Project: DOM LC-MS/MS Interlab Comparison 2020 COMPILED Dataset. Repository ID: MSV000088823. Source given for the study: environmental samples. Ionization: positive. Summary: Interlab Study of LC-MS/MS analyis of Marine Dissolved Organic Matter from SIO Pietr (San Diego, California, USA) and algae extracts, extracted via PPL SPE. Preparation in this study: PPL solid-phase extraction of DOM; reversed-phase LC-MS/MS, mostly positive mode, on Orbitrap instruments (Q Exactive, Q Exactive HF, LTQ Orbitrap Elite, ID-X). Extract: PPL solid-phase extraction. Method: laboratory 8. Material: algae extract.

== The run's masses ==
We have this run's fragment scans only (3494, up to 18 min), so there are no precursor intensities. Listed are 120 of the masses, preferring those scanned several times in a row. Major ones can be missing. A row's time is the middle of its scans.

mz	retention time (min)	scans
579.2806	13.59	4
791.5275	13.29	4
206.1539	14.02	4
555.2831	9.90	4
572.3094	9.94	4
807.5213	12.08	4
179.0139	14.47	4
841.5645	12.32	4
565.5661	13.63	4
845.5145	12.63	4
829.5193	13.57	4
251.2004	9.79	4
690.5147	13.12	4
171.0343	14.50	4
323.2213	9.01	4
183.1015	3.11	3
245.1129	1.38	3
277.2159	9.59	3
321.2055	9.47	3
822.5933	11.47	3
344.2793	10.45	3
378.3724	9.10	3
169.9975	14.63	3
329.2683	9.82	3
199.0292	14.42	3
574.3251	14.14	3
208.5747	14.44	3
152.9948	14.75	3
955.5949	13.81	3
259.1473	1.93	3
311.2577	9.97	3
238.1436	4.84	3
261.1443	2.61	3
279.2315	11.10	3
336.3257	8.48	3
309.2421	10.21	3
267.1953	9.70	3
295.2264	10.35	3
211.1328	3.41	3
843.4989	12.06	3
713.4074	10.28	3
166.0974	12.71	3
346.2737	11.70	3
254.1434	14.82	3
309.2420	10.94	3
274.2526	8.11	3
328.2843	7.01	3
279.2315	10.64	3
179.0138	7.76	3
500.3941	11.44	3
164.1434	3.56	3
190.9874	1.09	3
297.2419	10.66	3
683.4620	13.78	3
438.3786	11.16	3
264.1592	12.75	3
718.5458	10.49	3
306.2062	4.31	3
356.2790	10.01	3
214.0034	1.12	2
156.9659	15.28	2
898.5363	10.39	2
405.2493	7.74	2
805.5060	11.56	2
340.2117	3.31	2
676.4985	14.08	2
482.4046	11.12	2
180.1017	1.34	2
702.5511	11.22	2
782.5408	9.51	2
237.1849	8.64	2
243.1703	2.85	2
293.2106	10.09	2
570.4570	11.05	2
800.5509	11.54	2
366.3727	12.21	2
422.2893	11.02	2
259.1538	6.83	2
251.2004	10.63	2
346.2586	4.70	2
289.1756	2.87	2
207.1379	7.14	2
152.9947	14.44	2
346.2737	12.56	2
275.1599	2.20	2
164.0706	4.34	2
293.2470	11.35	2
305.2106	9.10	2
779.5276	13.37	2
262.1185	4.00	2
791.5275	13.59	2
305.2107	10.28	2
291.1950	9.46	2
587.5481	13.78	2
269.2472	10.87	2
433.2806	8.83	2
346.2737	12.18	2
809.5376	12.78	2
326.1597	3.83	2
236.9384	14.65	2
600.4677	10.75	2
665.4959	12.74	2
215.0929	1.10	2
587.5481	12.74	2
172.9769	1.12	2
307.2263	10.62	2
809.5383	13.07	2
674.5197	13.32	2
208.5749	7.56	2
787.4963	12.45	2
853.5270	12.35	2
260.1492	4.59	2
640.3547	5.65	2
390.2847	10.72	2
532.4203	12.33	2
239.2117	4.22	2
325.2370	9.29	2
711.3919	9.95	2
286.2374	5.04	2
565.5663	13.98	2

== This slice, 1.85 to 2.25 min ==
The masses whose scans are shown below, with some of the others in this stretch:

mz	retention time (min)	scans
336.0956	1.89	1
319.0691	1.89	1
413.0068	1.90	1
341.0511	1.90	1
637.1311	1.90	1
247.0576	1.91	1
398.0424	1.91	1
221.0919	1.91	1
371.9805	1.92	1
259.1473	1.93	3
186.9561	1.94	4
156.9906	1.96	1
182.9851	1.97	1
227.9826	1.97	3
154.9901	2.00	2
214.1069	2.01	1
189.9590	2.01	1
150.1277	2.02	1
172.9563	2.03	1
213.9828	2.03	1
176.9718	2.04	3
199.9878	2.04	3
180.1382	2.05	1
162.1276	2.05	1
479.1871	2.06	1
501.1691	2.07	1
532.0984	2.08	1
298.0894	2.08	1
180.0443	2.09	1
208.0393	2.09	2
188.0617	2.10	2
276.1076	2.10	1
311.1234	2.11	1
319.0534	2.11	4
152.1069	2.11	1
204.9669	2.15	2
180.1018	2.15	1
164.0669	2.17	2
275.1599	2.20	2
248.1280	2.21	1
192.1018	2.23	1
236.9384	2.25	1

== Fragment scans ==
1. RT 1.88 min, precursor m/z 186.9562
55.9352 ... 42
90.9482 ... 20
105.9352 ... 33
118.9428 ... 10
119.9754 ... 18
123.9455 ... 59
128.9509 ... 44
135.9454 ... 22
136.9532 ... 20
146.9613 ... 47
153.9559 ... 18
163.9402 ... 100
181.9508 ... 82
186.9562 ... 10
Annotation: Likely inorganic or metal-containing ion.

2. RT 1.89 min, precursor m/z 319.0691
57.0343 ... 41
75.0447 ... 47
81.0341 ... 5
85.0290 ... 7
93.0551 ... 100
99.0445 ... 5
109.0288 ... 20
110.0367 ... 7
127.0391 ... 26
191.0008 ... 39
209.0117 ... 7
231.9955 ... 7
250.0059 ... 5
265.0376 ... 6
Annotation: [M+H]+ of C9H18O10S; a weak lead is O=S(=O)(O)CC1OC(OCC(O)CO)C(O)C(O)C1O or something close to it. Likely class: Glycerolipids.
Ranked candidates for C9H18O10S [M+H]+:
  0.30 O=S(=O)(O)CC1OC(OCC(O)CO)C(O)C(O)C1O
  0.12 O=S(=O)(O)CC1OC(OC(CO)CO)C(O)C(O)C1O
  0.58 none of these

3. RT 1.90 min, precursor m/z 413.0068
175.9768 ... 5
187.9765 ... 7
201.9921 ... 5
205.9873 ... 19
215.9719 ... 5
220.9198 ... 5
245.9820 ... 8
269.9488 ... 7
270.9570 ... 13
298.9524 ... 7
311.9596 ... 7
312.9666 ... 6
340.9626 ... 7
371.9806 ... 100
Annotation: Likely inorganic or metal-containing ion.

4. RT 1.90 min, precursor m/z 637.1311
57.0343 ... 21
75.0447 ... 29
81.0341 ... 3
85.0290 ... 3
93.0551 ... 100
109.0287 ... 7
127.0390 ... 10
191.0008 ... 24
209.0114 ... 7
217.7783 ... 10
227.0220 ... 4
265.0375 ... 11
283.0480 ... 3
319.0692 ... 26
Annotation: Comes out with scan 2, and the two masses fit one molecule, C9H18O10S, as [M+H]+ there and [2M+H]+ here. The ion is then C18H37O20S2+.

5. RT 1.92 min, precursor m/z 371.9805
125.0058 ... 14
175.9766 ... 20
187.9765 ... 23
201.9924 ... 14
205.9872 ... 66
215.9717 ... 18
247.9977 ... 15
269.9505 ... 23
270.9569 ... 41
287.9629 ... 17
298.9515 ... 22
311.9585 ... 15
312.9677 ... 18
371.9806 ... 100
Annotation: Likely inorganic or metal-containing ion.

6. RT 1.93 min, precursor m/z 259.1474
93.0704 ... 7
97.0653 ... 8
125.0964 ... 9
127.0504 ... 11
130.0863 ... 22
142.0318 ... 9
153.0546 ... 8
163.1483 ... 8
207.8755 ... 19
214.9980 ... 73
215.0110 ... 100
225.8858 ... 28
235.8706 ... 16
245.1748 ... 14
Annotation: Fragments with one fitting formula: 163.1483 C12H19+, 130.0863 C6H12NO2+, 127.0504 C5H7N2O2+, 125.0964 C8H13O+, 97.0653 C6H9O+.

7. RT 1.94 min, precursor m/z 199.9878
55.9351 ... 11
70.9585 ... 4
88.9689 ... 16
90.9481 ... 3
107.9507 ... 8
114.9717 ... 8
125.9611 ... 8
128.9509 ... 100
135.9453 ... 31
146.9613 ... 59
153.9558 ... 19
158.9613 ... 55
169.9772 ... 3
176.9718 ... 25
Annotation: Likely inorganic or metal-containing ion.

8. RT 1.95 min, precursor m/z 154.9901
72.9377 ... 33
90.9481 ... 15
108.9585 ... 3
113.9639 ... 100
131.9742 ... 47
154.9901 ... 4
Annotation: Likely inorganic or metal-containing ion.

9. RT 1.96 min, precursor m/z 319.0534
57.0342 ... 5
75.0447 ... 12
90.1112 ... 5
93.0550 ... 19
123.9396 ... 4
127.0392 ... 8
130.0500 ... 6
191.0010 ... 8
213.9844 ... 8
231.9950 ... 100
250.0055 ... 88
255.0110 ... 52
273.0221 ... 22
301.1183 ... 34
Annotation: Fragments with one fitting formula: 130.0500 C5H8NO3+, 127.0392 C6H7O3+, 93.0550 C3H9O3+, 75.0447 C3H7O2+.

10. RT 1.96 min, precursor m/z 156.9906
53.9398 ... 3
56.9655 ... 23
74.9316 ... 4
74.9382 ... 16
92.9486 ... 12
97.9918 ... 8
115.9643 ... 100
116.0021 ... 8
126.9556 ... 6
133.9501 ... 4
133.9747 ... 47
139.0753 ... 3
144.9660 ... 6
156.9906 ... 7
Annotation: Likely inorganic or metal-containing ion.

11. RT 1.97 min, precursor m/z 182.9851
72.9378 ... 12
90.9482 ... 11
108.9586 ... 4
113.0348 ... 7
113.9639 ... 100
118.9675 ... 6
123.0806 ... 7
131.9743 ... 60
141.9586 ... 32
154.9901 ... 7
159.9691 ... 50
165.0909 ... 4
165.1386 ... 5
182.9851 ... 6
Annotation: Likely inorganic or metal-containing ion.

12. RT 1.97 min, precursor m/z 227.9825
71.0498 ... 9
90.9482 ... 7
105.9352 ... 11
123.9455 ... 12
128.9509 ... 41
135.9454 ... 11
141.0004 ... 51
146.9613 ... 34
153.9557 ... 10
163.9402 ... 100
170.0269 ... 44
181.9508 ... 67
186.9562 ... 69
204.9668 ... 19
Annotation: Likely inorganic or metal-containing ion.

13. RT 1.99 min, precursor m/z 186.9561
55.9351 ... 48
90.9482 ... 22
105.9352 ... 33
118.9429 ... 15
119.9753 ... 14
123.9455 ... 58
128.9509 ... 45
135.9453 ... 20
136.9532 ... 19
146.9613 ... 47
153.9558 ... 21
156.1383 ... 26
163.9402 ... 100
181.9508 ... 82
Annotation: Likely inorganic or metal-containing ion.

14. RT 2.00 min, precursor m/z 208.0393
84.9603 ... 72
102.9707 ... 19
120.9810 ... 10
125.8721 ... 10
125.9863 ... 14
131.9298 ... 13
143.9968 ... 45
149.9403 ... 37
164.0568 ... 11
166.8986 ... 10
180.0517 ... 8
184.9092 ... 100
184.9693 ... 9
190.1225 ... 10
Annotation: Likely inorganic or metal-containing ion.

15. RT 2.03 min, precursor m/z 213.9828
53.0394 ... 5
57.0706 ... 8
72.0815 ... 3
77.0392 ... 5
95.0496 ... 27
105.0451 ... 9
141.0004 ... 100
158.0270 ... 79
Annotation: Unknown.

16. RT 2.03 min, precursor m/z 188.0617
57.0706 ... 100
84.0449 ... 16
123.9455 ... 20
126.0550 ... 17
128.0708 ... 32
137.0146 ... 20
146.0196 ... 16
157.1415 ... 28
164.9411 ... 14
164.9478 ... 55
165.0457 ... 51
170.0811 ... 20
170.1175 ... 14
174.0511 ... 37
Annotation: Fragments with one fitting formula: 128.0708 C6H10NO2+, 126.0550 C6H8NO2+.

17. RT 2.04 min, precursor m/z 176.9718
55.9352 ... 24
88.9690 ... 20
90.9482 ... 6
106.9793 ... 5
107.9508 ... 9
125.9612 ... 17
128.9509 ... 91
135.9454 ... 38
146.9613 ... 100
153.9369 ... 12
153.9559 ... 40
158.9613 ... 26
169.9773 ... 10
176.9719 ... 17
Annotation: Likely inorganic or metal-containing ion.

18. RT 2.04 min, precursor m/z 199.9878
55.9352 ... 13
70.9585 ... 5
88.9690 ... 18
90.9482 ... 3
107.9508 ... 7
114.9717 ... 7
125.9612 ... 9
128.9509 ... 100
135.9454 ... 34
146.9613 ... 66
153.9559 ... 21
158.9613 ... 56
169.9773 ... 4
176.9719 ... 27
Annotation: Likely inorganic or metal-containing ion.

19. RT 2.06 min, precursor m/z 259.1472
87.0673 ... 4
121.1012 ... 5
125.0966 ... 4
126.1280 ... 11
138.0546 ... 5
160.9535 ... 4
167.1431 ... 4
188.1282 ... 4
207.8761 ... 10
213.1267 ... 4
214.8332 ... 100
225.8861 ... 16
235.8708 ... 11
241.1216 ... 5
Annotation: Fragments with one fitting formula: 126.1280 C8H16N+, 121.1012 C9H13+.

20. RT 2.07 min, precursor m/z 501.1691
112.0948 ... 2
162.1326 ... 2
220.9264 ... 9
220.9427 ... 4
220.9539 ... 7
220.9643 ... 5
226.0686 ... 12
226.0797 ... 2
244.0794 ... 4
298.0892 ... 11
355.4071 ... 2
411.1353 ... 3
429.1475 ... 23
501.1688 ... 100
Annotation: Likely (NAG)(anNAM)-None, CC(=O)NC1C(OC2C3COC(O3)C(NC(C)=O)C2OC(C)C(=O)O)OC(CO)C(O)C1O (C19H30N2O12, [M+Na]+). A better scan would help confirm this.
Ranked candidates for C19H30N2O12 [M+Na]+:
  0.72 (NAG)(anNAM)-None, CC(=O)NC1C(OC2C3COC(O3)C(NC(C)=O)C2OC(C)C(=O)O)OC(CO)C(O)C1O
  0.28 none of these

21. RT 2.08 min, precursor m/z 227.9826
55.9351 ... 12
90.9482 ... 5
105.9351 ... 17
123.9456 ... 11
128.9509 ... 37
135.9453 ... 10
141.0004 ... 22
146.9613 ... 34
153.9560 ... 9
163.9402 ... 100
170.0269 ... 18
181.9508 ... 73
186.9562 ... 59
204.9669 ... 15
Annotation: Likely inorganic or metal-containing ion.

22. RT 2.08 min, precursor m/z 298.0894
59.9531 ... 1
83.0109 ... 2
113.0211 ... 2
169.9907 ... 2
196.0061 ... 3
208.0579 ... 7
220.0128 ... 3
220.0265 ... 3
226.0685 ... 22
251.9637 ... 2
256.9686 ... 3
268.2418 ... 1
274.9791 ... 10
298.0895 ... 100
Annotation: Likely formula C11H17NO7 ([M+Na]+, ion C11H17NNaO7+).
Ranked candidates for C11H17NO7 [M+Na]+:
  0.16 CC(O)=NC1C2OCC(O2)C(O)C1OC(C)C(=O)O
  0.84 none of these

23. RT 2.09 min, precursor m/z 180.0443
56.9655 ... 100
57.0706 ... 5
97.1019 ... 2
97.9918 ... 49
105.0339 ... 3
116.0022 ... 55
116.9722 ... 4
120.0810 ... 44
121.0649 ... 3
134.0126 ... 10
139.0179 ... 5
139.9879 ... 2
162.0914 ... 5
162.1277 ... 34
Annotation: Reads as calcium adduct ion (CaC6H10N3O+).

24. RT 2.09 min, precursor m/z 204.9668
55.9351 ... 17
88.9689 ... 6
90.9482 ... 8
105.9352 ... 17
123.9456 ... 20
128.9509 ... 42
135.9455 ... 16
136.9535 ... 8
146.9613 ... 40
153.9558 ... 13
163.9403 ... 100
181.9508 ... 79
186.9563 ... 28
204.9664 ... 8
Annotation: Likely inorganic or metal-containing ion.

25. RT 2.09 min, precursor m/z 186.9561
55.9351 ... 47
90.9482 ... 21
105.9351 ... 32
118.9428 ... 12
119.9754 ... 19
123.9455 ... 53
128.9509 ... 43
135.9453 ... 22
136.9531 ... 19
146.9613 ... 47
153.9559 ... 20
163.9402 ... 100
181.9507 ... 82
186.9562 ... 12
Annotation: Likely inorganic or metal-containing ion.

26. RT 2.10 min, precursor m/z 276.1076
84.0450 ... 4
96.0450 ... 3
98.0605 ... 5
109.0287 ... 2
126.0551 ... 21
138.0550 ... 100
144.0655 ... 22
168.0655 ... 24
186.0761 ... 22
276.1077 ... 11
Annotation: Comes out with scan 22, and the two masses fit one molecule, C11H17NO7, as [M+Na]+ there and [M+H]+ here. Going by this scan only: Likely N-Acetylmuramic Acid, CC(=O)NC1C(O)OC(CO)C(O)C1OC(C)C(=O)O (C11H19NO8, [M+H-H2O]+). Likely class: Organooxygen compounds.
Ranked candidates:
  0.77 N-Acetylmuramic Acid, CC(=O)NC1C(O)OC(CO)C(O)C1OC(C)C(=O)O as [M+H-H2O]+
  0.13 CC(O)=NC1C2OCC(O2)C(O)C1OC(C)C(=O)O as [M+H]+
  0.10 none of these

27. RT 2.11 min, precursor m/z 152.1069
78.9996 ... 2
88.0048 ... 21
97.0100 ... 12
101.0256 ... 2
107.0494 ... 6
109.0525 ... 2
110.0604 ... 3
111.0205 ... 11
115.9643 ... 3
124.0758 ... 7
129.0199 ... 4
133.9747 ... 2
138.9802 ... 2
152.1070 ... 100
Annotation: Likely formula C9H13NO ([M+H]+, ion C9H14NO+).

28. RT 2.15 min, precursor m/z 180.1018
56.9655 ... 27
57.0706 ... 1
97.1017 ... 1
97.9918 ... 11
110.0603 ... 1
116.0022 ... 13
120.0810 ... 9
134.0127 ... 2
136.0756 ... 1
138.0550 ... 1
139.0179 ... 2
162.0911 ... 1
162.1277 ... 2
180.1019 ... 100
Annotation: Likely formula C10H13NO2 ([M+H]+, ion C10H14NO2+).

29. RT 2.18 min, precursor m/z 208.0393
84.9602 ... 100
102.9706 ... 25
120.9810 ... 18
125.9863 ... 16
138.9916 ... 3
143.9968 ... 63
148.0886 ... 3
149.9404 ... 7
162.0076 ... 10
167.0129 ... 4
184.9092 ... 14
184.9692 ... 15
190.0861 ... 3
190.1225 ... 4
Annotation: Reads as calcium adduct ion (CaC7H10N3O2+).

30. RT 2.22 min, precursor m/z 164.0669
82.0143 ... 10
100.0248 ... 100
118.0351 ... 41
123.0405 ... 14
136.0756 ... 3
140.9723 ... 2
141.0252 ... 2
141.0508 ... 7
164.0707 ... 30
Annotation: Reads as magnesium adduct ion (MgC6H10N3O+).

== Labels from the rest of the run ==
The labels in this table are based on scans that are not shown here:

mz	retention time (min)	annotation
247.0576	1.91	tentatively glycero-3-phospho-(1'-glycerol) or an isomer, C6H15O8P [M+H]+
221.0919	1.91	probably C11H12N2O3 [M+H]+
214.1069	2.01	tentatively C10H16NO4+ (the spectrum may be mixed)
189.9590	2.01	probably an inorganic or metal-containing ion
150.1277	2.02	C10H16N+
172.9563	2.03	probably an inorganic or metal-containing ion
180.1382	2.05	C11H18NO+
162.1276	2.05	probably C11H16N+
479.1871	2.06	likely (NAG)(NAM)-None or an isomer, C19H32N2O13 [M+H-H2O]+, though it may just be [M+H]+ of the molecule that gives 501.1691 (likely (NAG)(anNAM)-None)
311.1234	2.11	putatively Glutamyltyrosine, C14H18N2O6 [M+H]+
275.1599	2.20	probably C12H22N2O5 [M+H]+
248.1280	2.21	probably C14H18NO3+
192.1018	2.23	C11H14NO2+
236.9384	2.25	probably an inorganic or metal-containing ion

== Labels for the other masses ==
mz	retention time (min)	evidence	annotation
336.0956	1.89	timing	probably [M+NH4]+ of the molecule that gives 319.0691 (tentatively O=S(=O)(O)CC1OC(OCC(O)CO)C(O)C(O)C1O or an isomer)
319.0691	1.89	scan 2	tentatively O=S(=O)(O)CC1OC(OCC(O)CO)C(O)C(O)C1O or an isomer, C9H18O10S [M+H]+
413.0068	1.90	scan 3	probably an inorganic or metal-containing ion
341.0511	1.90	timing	probably [M+Na]+ of the molecule that gives 319.0691 (tentatively O=S(=O)(O)CC1OC(OCC(O)CO)C(O)C(O)C1O or an isomer)
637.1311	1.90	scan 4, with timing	probably [2M+H]+ of the molecule that gives 319.0691 (tentatively O=S(=O)(O)CC1OC(OCC(O)CO)C(O)C(O)C1O or an isomer)
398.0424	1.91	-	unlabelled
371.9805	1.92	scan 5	probably an inorganic or metal-containing ion
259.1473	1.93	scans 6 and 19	unlabelled
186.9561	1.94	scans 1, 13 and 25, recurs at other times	probably an inorganic or metal-containing ion (perhaps background, or a peak's tail)
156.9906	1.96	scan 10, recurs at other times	probably an inorganic or metal-containing ion (perhaps background, or a peak's tail)
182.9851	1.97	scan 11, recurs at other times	probably an inorganic or metal-containing ion (perhaps background, or a peak's tail)
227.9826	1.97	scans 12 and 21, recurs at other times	probably an inorganic or metal-containing ion (perhaps background, or a peak's tail)
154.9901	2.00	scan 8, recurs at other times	probably an inorganic or metal-containing ion (perhaps background, or a peak's tail)
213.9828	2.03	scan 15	unlabelled
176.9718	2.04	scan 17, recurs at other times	probably an inorganic or metal-containing ion (perhaps background, or a peak's tail)
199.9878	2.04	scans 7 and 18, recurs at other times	probably an inorganic or metal-containing ion (perhaps background, or a peak's tail)
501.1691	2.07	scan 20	likely (NAG)(anNAM)-None, C19H30N2O12 [M+Na]+
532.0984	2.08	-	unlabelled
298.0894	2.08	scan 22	probably C11H17NO7 [M+Na]+
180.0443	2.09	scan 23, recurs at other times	probably a calcium adduct ion (perhaps background, or a peak's tail)
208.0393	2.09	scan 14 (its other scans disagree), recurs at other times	probably an inorganic or metal-containing ion (perhaps background, or a peak's tail)
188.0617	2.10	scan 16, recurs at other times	unlabelled (perhaps background, or a peak's tail)
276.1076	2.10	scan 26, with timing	likely N-Acetylmuramic Acid, C11H19NO8 [M+H-H2O]+, though it may just be [M+H]+ of the molecule that gives 298.0894 (C11H17NO7)
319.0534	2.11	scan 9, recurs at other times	unlabelled (perhaps background, or a peak's tail)
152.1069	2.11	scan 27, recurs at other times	probably C9H13NO [M+H]+ (perhaps background, or a peak's tail)
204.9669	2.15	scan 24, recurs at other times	probably an inorganic or metal-containing ion (perhaps background, or a peak's tail)
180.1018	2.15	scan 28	probably C10H13NO2 [M+H]+
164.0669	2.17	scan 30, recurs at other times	probably a magnesium adduct ion (perhaps background, or a peak's tail)

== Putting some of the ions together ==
- At 1.89 min, 4 masses probably come from one molecule, tentatively O=S(=O)(O)CC1OC(OCC(O)CO)C(O)C(O)C1O or an isomer (C9H18O10S): 319.0691 [M+H]+, 341.0511 [M+Na]+, 336.0956 [M+NH4]+ and 637.1311 [2M+H]+.